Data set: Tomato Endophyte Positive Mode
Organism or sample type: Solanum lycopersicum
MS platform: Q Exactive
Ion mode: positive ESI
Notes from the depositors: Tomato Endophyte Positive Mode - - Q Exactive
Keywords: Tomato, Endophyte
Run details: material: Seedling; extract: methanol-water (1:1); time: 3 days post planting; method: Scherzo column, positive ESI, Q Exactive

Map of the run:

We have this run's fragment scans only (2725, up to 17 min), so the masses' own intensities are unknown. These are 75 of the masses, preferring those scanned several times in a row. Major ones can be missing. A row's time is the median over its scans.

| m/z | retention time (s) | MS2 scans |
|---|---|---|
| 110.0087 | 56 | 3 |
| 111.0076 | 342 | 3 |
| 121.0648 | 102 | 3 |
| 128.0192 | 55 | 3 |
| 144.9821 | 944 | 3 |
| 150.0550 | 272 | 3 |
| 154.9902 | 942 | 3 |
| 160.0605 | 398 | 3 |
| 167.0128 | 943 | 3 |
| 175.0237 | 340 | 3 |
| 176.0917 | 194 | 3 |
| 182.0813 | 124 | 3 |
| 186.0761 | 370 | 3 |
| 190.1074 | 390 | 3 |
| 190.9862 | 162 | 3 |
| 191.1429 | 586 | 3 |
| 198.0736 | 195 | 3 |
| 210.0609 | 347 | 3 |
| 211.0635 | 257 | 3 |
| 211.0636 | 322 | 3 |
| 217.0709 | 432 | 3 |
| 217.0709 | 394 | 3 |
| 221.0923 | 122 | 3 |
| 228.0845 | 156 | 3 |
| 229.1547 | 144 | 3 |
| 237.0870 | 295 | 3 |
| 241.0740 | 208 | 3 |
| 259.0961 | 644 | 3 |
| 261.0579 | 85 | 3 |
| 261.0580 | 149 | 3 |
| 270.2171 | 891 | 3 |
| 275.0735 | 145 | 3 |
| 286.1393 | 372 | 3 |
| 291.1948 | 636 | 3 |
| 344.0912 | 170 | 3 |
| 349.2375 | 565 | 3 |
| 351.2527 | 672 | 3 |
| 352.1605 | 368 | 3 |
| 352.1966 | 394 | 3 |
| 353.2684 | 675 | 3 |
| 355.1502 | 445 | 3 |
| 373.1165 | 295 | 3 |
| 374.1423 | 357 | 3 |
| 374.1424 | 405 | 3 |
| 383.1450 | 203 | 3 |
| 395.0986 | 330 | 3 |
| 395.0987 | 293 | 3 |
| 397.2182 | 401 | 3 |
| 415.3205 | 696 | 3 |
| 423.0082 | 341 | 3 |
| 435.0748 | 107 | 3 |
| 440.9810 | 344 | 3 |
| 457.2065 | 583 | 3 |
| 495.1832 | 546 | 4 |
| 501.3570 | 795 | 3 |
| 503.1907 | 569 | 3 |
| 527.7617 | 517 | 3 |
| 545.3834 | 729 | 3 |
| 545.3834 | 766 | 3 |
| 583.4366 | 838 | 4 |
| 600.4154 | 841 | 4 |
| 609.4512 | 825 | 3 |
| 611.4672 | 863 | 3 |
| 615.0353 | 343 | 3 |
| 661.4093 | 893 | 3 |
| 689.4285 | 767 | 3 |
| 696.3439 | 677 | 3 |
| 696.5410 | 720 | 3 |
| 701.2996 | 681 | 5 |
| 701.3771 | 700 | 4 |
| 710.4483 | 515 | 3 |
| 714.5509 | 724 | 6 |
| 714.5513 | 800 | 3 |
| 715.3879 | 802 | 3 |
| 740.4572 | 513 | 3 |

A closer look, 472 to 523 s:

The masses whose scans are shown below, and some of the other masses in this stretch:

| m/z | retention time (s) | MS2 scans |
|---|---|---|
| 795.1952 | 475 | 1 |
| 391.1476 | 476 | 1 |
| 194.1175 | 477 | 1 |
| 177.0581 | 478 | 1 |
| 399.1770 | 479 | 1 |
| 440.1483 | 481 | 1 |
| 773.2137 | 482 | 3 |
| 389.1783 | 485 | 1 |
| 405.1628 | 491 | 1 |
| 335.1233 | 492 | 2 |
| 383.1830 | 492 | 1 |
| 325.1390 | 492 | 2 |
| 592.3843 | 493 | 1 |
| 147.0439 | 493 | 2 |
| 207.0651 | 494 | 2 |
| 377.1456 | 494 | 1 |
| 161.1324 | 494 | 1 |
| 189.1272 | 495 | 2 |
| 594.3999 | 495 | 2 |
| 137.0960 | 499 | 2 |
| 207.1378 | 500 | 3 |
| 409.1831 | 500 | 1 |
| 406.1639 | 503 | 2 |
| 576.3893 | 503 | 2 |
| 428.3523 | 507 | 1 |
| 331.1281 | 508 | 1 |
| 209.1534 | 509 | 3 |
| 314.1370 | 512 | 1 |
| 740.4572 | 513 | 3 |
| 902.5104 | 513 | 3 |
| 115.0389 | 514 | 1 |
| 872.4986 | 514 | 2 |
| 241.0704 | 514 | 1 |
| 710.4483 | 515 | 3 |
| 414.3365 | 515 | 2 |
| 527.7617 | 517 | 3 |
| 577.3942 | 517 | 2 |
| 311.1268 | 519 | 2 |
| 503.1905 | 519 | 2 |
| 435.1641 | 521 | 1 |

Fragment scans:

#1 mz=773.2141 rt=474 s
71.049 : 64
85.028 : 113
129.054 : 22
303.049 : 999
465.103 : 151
Likely formula C33H40O21 ([M+H]+, ion C33H41O21+). Class: Flavonoids.
Ranked candidates for C33H40O21 [M+H]+: CC1OC(OC2C(Oc3c(-c4ccc(O)c(O)c4)oc4cc(OC5OC(CO)C(O)C(O)C5O)cc(O)c4c3=O)OC(CO)C(O)C2O)C(O)C(O)C1O 8%; CC1OC(OCC2OC(Oc3c(-c4ccc(O)cc4)oc4cc(O)c(OC5OC(CO)C(O)C(O)C5O)c(O)c4c3=O)C(O)C(O)C2O)C(O)C(O)C1O 4%; CC1OC(OCC2OC(Oc3cc(O)c4c(=O)c(OC5OC(CO)C(O)C(O)C5O)c(-c5ccc(O)c(O)c5)oc4c3)C(O)C(O)C2O)C(O)C(O)C1O 3%; none of these 85%
Peak formulas, by exact mass: 71.049: C4H7O+; 85.028: C4H5O2+; 303.049: C15H11O7+; 465.103: C21H21O12+

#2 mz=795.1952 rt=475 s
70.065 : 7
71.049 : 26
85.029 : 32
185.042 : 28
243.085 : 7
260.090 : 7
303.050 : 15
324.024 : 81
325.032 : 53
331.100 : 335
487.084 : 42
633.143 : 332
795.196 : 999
Likely formula C33H40O21 ([M+Na]+, ion C33H40NaO21+). Class: Flavonoids.
Ranked candidates for C33H40O21 [M+Na]+: quercetin 3-rutinoside-7-galactoside, CC1OC(OCC2OC(Oc3c(-c4ccc(O)c(O)c4)oc4cc(OC5OC(CO)C(O)C(O)C5O)cc(O)c4c3=O)C(O)C(O)C2O)C(O)C(O)C1O 15%; CC1OC(Oc2cc(O)c3c(=O)c(OC4OC(CO)C(O)C(O)C4O)c(-c4ccc(O)c(O)c4)oc3c2)C(O)C(O)C1OC1OC(CO)C(O)C(O)C1O 6%; none of these 79%
Peak formulas, by exact mass: 71.049: C4H7O+; 85.029: C4H5O2+; 185.042: C6H10NaO5+; 303.050: C15H11O7+; 324.024: C15H9NaO7+•; 325.032: C15H10NaO7+; 331.100: C12H20NaO9+; 487.084: C21H20NaO12+; 633.143: C27H30NaO16+ (loss of C6H10O5); 795.196: C33H40NaO21+ (precursor)

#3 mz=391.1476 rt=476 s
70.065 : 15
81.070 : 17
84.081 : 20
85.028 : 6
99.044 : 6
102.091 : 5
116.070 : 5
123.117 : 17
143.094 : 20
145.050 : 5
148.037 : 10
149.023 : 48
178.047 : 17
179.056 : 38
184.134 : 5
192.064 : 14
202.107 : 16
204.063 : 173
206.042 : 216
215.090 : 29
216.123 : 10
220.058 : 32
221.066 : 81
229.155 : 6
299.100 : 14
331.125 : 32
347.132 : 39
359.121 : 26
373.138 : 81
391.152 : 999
Mass differences fit H2O to 373.138, CH4O to 359.121. By mass alone: 123.117 C9H15+, 84.081 C5H10N+, 81.070 C6H9+, 70.065 C4H8N+.

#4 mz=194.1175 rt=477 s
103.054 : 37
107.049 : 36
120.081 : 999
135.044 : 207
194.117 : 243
[M+H]+ of C11H15NO2; best candidate, uncertain: Ethyl L-phenylalanate, CCOC(=O)C(N)Cc1ccccc1.
Ranked candidates for C11H15NO2 [M+H]+: Ethyl L-phenylalanate, CCOC(=O)C(N)Cc1ccccc1 62%; none of these 38%
Peak formulas, by exact mass: 120.081: C8H10N+ (loss of C3H6O2); 135.044: C8H7O2+ (loss of C3H9N); 194.117: C11H16NO2+ (precursor)

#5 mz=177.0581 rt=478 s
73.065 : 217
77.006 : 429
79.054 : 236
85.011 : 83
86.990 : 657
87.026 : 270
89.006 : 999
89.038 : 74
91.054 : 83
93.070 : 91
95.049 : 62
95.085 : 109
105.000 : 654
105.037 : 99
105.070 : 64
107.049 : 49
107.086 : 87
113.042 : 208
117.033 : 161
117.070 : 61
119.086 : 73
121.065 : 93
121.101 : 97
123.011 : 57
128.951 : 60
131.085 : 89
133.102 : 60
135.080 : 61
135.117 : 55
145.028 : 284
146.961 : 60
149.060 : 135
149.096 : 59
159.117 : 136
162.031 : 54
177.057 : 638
Tentative composition C7H13O3S+. This spectrum alone may not be enough to confirm it.
Peak formulas, by exact mass: 73.065: C4H9O+ (loss of C3H4O2S); 77.006: C2H5OS+ (loss of C5H8O2); 79.054: C6H7+; 85.011: C4H5S+ (loss of C3H8O3); 86.990: C3H3OS+ (loss of C4H10O2); 87.026: C4H7S+ (loss of C3H6O3); 89.006: C3H5OS+ (loss of C4H8O2); 89.038: C7H5+; 91.054: C7H7+; 93.070: C7H9+; 95.049: C6H7O+; 95.085: C7H11+ (loss of H2O3S); 105.000: C3H5O2S+ (loss of C4H8O); 105.037: C4H9OS+ (loss of C3H4O2); 107.049: C7H7O+; 113.042: C6H9S+ (loss of CH2O2 + H2O); 123.011: C3H7O3S+ (loss of C4H6); 177.057: C7H13O3S+ (precursor)

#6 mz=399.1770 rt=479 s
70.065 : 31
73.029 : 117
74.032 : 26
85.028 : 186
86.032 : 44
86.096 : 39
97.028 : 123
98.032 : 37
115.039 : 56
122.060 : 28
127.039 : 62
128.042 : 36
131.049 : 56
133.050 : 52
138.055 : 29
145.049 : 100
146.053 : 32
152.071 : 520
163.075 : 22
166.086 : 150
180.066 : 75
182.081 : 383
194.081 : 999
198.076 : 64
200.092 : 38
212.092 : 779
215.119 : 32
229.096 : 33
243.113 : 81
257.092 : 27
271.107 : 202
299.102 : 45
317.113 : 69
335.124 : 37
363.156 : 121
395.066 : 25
Tentative composition C18H27N2O8+. Another ion of the same compound would help confirm this.
Peak formulas, by exact mass: 73.029: C3H5O2+; 85.028: C4H5O2+; 97.028: C5H5O2+; 115.039: C5H7O3+; 127.039: C6H7O3+; 131.049: C9H7O+; 133.050: C5H9O4+; 145.049: C6H9O4+; 152.071: C8H10NO2+; 166.086: C9H12NO2+; 180.066: C9H10NO3+; 182.081: C9H12NO3+; 194.081: C10H12NO3+; 198.076: C9H12NO4+; 212.092: C10H14NO4+ (loss of C8H13NO4); 271.107: C15H15N2O3+; 299.102: C16H15N2O4+; 317.113: C16H17N2O5+; 363.156: C18H23N2O6+ (loss of 2 H2O)

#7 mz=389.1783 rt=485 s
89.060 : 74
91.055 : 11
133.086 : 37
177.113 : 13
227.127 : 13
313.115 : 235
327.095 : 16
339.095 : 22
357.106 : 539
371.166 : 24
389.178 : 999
By mass alone: 133.086 C6H13O3+, 89.060 C4H9O2+.

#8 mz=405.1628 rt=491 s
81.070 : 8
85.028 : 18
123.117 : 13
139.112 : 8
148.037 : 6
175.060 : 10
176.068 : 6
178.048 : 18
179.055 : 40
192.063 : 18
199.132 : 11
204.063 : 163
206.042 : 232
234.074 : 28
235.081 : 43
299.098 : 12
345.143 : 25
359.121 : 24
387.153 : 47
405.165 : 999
Mass differences fit H2O to 387.153, C2H6O to 359.121, C2H4O2 to 345.143. Tentative formulas, best first: C18H26N2NaO7+ 0.83. The first would be C18H26N2O7 as [M+Na]+. If C18H26N2NaO7+: fragment formulas: 387.153 C18H24N2NaO6+, 359.121 C16H20N2NaO6+, 235.081 C9H15O7+, 234.074 C10H13NNaO4+, 206.042 C8H9NNaO4+, 204.063 C9H11NNaO3+, 199.132 C11H19O3+, 192.063 C8H11NNaO3+, 179.055 C6H11O6+, 178.048 C7H9NNaO3+, 175.060 C7H11O5+, 123.117 C9H15+, 85.028 C4H5O2+.

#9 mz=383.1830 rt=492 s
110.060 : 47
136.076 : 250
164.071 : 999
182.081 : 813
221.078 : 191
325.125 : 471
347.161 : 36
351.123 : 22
Tentative composition C16H32O8P+. Another ion of the same compound would help confirm this. Some main peaks are unassigned, so the spectrum may be mixed.

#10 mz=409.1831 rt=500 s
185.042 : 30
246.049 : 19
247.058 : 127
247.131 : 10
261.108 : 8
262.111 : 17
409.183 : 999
Tentative composition C19H30NaO8+.
Peak formulas, by exact mass: 185.042: C6H10NaO5+; 247.058: C11H12NaO5+ (loss of C8H18O3); 247.131: C13H20NaO3+ (loss of C6H10O5); 409.183: C19H30NaO8+ (precursor)

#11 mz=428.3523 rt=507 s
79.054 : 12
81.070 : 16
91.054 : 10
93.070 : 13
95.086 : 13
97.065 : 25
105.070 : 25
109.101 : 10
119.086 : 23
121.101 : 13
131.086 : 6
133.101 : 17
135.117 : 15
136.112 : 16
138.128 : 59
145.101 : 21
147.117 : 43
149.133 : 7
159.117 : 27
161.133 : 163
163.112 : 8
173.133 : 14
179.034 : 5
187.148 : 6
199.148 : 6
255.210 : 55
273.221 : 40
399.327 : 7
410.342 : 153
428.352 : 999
Likely formula C28H45NO2 ([M+H]+, ion C28H46NO2+). Class: Steroids and steroid derivatives.
Peak formulas, by exact mass: 79.054: C6H7+; 81.070: C6H9+; 91.054: C7H7+; 93.070: C7H9+; 95.086: C7H11+; 97.065: C6H9O+; 105.070: C8H9+; 109.101: C8H13+; 119.086: C9H11+; 121.101: C9H13+; 133.101: C10H13+; 135.117: C10H15+; 136.112: C9H14N+; 138.128: C9H16N+; 145.101: C11H13+; 147.117: C11H15+; 149.133: C11H17+; 159.117: C12H15+; 161.133: C12H17+; 163.112: C11H15O+; 173.133: C13H17+; 255.210: C19H27+ (loss of C9H19NO2); 273.221: C19H29O+ (loss of C9H17NO); 399.327: C27H43O2+ (loss of CH3N); 410.342: C28H44NO+ (loss of H2O); 428.352: C28H46NO2+ (precursor)

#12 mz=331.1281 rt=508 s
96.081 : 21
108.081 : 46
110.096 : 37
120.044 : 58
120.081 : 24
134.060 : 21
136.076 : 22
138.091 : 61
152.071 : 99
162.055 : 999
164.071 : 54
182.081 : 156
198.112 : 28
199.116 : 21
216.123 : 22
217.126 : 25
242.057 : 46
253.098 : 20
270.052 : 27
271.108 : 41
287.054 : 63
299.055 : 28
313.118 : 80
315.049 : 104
Likely formula C17H18N2O5 ([M+H]+, ion C17H19N2O5+).
Peak formulas, by exact mass: 108.081: C7H10N+; 120.044: C7H6NO+; 138.091: C8H12NO+ (loss of C9H7NO4); 152.071: C8H10NO2+ (loss of C9H9NO3); 162.055: C9H8NO2+ (loss of C8H11NO3); 164.071: C9H10NO2+ (loss of C8H9NO3); 182.081: C9H12NO3+ (loss of C8H7NO2); 271.108: C15H15N2O3+ (loss of C2H4O2); 313.118: C17H17N2O4+ (loss of H2O)

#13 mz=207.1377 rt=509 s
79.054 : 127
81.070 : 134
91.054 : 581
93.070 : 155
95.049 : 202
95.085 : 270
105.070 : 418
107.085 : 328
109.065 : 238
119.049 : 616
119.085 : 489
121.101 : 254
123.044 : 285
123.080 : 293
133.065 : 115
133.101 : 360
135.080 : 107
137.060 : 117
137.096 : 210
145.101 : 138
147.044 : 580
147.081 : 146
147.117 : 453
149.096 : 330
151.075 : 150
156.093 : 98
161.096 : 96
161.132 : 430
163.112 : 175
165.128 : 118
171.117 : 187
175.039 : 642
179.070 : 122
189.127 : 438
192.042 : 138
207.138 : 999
Ion formula C13H19O2+; adduct and structure open.
Ranked candidates for C13H18O2 [M+H]+: 3,5,5-trimethyl-4-[(E)-3-oxobut-1-enyl]cyclohex-2-en-1-one, CC(=O)C=CC1C(C)=CC(=O)CC1(C)C 8%; 4-Oxo-b-ionone, CC(=O)C=CC1=C(C)C(=O)CCC1(C)C 3%; none of these 89%
Peak formulas, by exact mass: 79.054: C6H7+ (loss of C7H12O2); 81.070: C6H9+ (loss of C7H10O2); 91.054: C7H7+ (loss of C6H12O2); 93.070: C7H9+ (loss of C6H10O2); 95.049: C6H7O+ (loss of C7H12O); 95.085: C7H11+ (loss of C6H8O2); 105.070: C8H9+ (loss of C5H10O2); 107.085: C8H11+ (loss of C5H8O2); 109.065: C7H9O+ (loss of C6H10O); 119.049: C8H7O+ (loss of C5H12O); 119.085: C9H11+ (loss of C4H8O2); 121.101: C9H13+ (loss of C4H6O2); 123.044: C7H7O2+ (loss of C6H12); 123.080: C8H11O+ (loss of C5H8O); 133.065: C9H9O+ (loss of C4H10O); 133.101: C10H13+ (loss of C3H6O2); 135.080: C9H11O+ (loss of C4H8O); 137.060: C8H9O2+ (loss of C5H10); 137.096: C9H13O+ (loss of C4H6O); 145.101: C11H13+ (loss of C2H6O2); 147.081: C10H11O+ (loss of C3H8O); 147.117: C11H15+ (loss of C2H4O2); 149.096: C10H13O+ (loss of C3H6O); 151.075: C9H11O2+ (loss of C4H8); 156.093: C12H12+•; 161.096: C11H13O+ (loss of C2H6O); 161.132: C12H17+ (loss of CH2O2); 163.112: C11H15O+ (loss of C2H4O); 165.128: C11H17O+ (loss of C2H2O); 171.117: C13H15+ (loss of 2 H2O); 189.127: C13H17O+ (loss of H2O); 207.138: C13H19O2+ (precursor)

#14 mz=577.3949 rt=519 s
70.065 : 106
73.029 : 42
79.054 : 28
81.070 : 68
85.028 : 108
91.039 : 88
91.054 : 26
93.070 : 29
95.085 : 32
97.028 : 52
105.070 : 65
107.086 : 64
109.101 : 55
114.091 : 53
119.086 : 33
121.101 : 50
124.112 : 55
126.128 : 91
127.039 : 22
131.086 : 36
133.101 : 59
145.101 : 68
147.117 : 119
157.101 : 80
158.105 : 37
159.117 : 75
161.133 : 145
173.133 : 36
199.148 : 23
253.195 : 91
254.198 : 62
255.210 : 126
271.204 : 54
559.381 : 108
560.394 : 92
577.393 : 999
Likely formula C33H53NO7 ([M+H]+, ion C33H54NO7+). What was isolated is the M+1 isotope of that ion.

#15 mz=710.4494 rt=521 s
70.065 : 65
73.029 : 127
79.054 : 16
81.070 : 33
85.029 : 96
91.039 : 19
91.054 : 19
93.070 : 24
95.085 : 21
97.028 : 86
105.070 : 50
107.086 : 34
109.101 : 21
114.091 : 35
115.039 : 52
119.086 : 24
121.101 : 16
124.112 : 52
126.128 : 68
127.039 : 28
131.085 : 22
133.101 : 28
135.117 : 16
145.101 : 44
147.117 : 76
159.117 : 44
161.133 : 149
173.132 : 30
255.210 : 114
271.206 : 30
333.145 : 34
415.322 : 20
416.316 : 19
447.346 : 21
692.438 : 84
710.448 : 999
Tentatively CC1CCC2(NC1)OC1CC3C4CCC5CC(OC6OC(CO)C(OC7OCC(O)C(O)C7O)C(O)C6O)CCC5(C)C4CCC3(C)C1C2C or a related isomer (C38H63NO11, [M+H]+). Class: Steroids and steroid derivatives.
Ranked candidates for C38H63NO11 [M+H]+: CC1CCC2(NC1)OC1CC3C4CCC5CC(OC6OC(CO)C(OC7OCC(O)C(O)C7O)C(O)C6O)CCC5(C)C4CCC3(C)C1C2C 33%; CC1CCC2(NC1)OC1CC3C4CCC5CC(OC6OC(CO)C(O)C(OC7OCC(O)C(O)C7O)C6O)CCC5(C)C4CCC3(C)C1C2C 4%; CC1CCC2(NC1)OC1CC3C4CCC5CC(OC6OC(COC7OCC(O)C(O)C7O)C(O)C(O)C6O)CCC5(C)C4CCC3(C)C1C2C 3%; none of these 60%
Peak formulas, by exact mass: 70.065: C4H8N+; 73.029: C3H5O2+; 79.054: C6H7+; 81.070: C6H9+; 85.029: C4H5O2+; 91.039: C3H7O3+; 91.054: C7H7+; 93.070: C7H9+; 95.085: C7H11+; 97.028: C5H5O2+; 105.070: C8H9+; 107.086: C8H11+; 109.101: C8H13+; 114.091: C6H12NO+; 115.039: C5H7O3+; 119.086: C9H11+; 121.101: C9H13+; 124.112: C8H14N+; 126.128: C8H16N+; 127.039: C6H7O3+; 131.085: C10H11+; 133.101: C10H13+; 135.117: C10H15+; 145.101: C11H13+; 147.117: C11H15+; 159.117: C12H15+; 161.133: C12H17+; 173.132: C13H17+; 255.210: C19H27+; 271.206: C19H27O+; 415.322: C27H43O3+; 416.316: C26H42NO3+; 447.346: C28H47O4+; 692.438: C38H62NO10+ (loss of H2O); 710.448: C38H64NO11+ (precursor)

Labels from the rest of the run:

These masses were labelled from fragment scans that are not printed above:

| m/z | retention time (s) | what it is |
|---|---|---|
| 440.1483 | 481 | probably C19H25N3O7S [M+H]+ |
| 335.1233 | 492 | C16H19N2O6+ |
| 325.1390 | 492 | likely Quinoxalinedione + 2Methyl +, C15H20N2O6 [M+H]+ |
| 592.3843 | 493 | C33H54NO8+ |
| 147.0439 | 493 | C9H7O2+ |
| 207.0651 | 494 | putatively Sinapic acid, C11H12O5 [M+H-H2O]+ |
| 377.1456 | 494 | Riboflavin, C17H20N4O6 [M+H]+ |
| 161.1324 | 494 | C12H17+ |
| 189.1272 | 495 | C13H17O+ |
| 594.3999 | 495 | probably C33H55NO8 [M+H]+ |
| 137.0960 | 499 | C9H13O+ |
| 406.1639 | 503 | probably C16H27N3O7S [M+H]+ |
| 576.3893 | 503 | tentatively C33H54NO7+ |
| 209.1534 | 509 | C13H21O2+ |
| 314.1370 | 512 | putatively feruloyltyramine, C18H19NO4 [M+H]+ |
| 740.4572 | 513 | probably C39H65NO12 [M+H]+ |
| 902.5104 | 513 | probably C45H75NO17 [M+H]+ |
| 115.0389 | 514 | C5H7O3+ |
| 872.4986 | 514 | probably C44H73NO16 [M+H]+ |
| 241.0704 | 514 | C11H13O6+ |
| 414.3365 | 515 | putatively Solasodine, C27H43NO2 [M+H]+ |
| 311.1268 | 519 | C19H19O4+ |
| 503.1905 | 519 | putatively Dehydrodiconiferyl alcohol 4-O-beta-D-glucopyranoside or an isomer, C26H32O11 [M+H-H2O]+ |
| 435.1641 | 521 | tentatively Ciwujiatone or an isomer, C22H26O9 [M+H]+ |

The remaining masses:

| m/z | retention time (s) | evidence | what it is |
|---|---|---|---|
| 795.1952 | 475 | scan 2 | probably C33H40O21 [M+Na]+ |
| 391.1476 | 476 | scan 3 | no label |
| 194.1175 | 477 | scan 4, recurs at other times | tentatively Ethyl L-phenylalanate, C11H15NO2 [M+H]+ (perhaps background, or a peak's tail) |
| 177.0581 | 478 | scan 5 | tentatively C7H13O3S+ |
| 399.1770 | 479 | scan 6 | tentatively C18H27N2O8+ |
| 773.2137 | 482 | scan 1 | probably C33H40O21 [M+H]+ |
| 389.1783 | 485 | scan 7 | no label |
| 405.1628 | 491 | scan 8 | no label |
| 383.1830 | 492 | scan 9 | tentatively C16H32O8P+ (the spectrum may be mixed) |
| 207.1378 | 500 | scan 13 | C13H19O2+ |
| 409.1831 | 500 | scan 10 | tentatively C19H30NaO8+ |
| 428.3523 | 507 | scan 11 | probably C28H45NO2 [M+H]+ |
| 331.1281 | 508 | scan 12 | probably C17H18N2O5 [M+H]+ |
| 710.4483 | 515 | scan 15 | tentatively CC1CCC2(NC1)OC1CC3C4CCC5CC(OC6OC(CO)C(OC7OCC(O)C(O)C7O)C(O)C6O)CCC5(C)C4CCC3(C)C1C2C or an isomer, C38H63NO11 [M+H]+ |
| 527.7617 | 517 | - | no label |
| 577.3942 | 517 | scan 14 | perhaps an isotope peak of C33H54NO7+ |